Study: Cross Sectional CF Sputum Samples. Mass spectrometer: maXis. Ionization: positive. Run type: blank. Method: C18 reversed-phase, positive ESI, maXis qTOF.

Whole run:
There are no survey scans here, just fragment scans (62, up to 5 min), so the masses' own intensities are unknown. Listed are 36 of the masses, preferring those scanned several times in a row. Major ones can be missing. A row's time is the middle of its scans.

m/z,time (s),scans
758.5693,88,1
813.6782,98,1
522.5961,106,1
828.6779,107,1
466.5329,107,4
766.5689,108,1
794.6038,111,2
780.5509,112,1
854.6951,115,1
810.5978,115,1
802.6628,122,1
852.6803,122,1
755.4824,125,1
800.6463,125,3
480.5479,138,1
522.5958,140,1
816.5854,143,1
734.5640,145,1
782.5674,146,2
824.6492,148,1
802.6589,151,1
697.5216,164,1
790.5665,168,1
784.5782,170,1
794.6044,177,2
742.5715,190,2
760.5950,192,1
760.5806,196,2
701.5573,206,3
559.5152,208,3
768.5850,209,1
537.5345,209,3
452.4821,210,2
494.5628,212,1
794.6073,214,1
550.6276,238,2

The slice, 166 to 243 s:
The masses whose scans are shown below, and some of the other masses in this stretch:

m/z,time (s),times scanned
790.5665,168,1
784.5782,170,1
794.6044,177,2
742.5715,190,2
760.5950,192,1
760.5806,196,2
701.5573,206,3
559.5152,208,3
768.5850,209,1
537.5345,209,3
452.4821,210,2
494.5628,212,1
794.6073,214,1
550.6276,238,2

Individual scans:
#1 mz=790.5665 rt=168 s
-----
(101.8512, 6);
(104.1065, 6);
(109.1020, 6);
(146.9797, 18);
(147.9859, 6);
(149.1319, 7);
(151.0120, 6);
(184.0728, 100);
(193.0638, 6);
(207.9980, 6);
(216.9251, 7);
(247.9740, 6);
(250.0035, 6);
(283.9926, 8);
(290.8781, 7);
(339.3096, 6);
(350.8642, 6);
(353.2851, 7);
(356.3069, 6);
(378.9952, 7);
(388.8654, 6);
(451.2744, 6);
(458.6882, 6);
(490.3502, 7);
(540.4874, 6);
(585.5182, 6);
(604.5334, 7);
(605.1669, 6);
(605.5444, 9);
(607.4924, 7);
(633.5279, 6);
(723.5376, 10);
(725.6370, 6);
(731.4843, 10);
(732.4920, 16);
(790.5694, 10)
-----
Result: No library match. No formula scored well.

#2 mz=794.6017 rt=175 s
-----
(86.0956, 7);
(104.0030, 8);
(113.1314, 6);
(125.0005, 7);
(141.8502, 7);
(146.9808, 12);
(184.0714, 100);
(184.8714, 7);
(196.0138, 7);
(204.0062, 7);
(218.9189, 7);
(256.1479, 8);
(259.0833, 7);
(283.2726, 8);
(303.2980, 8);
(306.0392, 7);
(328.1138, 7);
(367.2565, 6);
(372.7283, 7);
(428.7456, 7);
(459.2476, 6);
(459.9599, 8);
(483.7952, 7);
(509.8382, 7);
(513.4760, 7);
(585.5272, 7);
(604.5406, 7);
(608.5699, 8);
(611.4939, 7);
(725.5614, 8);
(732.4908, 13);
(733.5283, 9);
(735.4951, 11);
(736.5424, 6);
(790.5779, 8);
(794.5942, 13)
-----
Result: Tentative composition C46H85NO7P+.

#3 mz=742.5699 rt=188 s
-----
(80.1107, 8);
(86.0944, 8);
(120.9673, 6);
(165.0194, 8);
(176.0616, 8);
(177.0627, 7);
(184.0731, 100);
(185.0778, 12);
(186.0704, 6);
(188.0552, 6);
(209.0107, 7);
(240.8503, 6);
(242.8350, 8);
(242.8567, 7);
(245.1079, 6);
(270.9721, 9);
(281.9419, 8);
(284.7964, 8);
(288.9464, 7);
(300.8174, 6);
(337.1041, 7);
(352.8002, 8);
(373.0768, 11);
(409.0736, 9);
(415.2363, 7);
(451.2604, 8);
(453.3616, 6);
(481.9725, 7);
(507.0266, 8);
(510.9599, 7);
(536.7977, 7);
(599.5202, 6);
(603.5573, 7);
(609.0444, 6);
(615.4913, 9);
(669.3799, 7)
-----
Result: A weak lead: PC O-34:3, C42H80NO7P, [M+H]+. Estimated probability 0.57.
Peak assignments:
m/z 184.0731 C5H15NO4P+
m/z 615.4913 C39H68O3P+

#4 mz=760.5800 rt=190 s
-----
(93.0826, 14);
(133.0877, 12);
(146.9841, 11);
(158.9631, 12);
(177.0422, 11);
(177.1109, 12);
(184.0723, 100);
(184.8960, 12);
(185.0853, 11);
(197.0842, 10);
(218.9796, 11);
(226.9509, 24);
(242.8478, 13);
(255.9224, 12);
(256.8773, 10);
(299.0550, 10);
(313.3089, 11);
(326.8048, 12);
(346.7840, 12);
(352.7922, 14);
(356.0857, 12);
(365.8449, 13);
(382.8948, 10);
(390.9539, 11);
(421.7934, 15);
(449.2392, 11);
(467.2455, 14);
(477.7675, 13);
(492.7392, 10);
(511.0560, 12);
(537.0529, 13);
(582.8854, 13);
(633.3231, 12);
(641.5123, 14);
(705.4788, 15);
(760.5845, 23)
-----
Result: A weak lead: PC 34:1, C42H82NO8P, [M+H]+. Much of the strong signal is not assigned to this ion.

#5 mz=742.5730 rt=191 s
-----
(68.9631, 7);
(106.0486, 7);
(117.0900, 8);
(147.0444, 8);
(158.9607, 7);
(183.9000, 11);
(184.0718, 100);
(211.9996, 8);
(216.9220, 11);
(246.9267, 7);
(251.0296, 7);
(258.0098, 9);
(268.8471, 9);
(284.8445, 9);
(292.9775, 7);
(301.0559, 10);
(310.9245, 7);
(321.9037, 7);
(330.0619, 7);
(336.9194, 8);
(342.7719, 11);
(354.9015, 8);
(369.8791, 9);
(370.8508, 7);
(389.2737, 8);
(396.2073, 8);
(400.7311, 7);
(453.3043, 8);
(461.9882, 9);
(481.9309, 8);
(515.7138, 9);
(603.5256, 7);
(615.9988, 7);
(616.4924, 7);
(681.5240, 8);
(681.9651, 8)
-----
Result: Level 3: PC O-34:3 | C42H80NO7P | [M+H]+. Sum composition; the individual chains are not resolved.
Peak assignments:
m/z 117.0900 C6H13O2+
m/z 147.0444 C9H7O2+
m/z 681.5240 C40H74O6P+ (loss of C2H7NO)

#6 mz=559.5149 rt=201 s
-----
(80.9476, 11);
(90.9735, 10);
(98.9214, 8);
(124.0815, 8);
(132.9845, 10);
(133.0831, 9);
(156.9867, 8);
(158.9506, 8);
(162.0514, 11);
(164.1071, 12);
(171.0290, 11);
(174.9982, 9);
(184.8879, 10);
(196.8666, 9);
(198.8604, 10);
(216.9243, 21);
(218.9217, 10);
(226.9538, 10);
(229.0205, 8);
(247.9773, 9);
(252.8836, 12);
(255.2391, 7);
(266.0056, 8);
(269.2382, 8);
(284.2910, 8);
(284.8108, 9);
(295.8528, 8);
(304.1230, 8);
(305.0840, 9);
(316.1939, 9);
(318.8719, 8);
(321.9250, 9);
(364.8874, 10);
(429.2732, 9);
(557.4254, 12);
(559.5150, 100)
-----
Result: Tentative composition C34H68N2NaO2+. This ion alone may not settle the call.

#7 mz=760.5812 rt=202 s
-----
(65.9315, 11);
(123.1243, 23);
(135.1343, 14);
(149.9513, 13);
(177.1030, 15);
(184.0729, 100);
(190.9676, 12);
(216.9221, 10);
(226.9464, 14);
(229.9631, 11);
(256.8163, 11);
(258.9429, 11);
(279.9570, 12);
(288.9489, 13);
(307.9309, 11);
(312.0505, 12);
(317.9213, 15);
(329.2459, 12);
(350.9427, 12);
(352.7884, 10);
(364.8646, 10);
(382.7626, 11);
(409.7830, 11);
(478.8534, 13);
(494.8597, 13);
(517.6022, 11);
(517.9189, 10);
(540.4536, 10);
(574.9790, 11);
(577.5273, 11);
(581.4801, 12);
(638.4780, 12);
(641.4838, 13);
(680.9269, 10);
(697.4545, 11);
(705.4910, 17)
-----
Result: Fragments are those of a phosphatidylcholine. Mass fits PC 34:1, C42H82NO8P, as [M+H]+.
Peak assignments:
m/z 184.0729 C5H15NO4P+
m/z 329.2459 C22H33O2+
m/z 540.4536 C32H63NO3P+
m/z 638.4780 C33H69NO8P+ (loss of C9H14)

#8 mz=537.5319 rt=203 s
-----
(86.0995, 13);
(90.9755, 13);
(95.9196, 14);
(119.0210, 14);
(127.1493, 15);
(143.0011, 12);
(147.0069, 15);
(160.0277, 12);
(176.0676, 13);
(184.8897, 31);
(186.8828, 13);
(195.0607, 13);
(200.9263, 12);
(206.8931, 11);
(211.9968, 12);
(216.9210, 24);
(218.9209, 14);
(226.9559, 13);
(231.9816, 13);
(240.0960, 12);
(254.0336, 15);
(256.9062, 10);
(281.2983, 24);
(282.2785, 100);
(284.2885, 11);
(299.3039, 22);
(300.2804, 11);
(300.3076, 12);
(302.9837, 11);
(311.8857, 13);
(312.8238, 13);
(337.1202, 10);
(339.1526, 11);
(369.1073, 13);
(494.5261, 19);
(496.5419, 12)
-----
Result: Tentative composition C34H69N2O2+. This scan alone may not settle the call. Much of the strong signal is not assigned to this ion.

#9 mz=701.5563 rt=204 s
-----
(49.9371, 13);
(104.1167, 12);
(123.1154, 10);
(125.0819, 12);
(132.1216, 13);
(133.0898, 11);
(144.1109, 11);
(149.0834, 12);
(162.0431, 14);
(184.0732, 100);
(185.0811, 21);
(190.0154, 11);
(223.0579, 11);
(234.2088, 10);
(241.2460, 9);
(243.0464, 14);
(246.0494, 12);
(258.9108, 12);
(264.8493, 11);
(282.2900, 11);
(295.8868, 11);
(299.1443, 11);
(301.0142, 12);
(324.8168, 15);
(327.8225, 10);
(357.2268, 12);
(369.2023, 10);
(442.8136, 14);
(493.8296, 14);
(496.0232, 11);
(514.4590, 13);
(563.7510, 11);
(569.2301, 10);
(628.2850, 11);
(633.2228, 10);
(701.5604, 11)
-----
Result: [M+H]+ of SM 34:2;O2, C39H77N2O6P (rule-based lipid annotation).
Peak assignments:
m/z 184.0732 C5H15NO4P+
m/z 234.2088 C15H26N2+•
m/z 701.5604 C39H78N2O6P+ (precursor)

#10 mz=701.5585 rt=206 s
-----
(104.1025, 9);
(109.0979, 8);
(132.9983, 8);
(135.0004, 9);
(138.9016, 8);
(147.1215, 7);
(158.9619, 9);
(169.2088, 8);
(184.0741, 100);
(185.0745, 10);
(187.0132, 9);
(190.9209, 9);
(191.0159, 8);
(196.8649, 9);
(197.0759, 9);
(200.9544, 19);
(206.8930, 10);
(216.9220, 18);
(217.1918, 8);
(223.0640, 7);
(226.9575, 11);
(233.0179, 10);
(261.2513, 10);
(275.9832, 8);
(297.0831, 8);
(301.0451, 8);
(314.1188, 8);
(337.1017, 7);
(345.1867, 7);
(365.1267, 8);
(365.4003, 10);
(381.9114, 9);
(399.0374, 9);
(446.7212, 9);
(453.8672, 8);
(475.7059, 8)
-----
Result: Lipid: SM 34:2;O2 (C39H77N2O6P, [M+H]+). Only the total of carbons and double bonds is known.
Peak assignments:
m/z 184.0741 C5H15NO4P+
m/z 217.1918 C11H25N2O2+

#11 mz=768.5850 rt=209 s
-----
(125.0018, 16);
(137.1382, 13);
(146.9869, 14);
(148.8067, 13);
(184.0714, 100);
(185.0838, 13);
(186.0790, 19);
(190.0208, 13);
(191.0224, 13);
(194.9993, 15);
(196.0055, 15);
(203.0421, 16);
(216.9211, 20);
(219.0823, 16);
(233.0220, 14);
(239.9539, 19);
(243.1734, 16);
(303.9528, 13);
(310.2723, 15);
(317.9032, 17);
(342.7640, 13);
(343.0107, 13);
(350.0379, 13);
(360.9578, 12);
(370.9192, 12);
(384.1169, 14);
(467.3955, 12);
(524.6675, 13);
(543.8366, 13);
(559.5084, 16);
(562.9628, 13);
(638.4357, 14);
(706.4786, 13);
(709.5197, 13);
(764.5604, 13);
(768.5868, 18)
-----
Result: Tentative composition C44H83NO7P+. This scan alone may not settle the call.

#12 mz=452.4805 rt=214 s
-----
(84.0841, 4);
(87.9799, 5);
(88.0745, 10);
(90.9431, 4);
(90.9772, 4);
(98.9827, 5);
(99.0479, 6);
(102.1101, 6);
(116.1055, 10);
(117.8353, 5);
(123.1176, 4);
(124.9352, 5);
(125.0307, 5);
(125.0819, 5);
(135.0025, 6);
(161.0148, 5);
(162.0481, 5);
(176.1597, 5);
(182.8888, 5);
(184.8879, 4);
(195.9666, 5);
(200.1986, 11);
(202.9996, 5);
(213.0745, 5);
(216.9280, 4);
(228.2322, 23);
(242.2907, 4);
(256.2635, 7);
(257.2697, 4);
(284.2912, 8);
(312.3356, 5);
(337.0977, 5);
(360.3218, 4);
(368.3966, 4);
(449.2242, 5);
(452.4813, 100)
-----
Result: Tentative composition C30H62NO+. This scan alone may not settle the call.

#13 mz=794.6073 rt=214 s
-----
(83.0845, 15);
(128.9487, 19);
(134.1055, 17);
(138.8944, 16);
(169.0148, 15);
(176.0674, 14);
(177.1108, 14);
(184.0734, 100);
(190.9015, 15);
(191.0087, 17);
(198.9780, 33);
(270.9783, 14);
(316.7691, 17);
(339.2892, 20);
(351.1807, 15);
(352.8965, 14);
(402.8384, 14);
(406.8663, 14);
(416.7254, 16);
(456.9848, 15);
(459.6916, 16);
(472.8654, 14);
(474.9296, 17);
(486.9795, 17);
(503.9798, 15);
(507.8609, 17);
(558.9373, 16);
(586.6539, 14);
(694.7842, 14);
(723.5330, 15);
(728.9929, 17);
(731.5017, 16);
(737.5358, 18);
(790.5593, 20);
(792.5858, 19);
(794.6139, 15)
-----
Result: [M+H]+ of PC O-38:5, C46H84NO7P (rule-based lipid annotation). Sum composition; the individual chains are not resolved.
Peak assignments:
m/z 83.0845 C6H11+
m/z 184.0734 C5H15NO4P+
m/z 198.9780 C7H4O5P+
m/z 339.2892 C21H39O3+
m/z 723.5330 C42H76O7P+ (loss of C4H9N)
m/z 737.5358 C42H76NO7P+•
m/z 794.6139 C46H85NO7P+ (precursor)

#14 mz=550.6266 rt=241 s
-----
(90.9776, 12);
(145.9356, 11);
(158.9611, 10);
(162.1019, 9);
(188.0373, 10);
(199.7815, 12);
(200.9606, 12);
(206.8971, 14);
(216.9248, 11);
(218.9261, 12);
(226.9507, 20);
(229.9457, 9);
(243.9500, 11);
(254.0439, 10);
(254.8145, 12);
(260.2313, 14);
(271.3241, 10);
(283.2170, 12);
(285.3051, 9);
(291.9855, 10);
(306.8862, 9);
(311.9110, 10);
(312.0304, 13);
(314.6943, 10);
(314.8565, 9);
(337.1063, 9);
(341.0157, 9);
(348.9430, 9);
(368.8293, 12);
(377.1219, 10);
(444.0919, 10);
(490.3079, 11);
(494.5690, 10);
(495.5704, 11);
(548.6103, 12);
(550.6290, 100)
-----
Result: Tentative composition C38H80N+. This scan alone may not settle the call. Much of the strong signal is not assigned to this ion.

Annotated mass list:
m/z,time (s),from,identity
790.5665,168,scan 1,unlabelled
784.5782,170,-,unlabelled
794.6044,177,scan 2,tentatively C46H85NO7P+
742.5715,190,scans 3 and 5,"PC O-34:3, C42H80NO7P [M+H]+"
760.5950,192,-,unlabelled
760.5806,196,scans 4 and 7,"PC 34:1, C42H82NO8P [M+H]+"
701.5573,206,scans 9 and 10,"SM 34:2;O2, C39H77N2O6P [M+H]+"
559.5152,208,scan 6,tentatively C34H68N2NaO2+
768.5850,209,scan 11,tentatively C44H83NO7P+
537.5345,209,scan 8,tentatively C34H69N2O2+ (the spectrum may be mixed)
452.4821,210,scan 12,tentatively C30H62NO+
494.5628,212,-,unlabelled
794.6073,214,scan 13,"PC O-38:5, C46H84NO7P [M+H]+"
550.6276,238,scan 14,tentatively C38H80N+ (the spectrum may be mixed)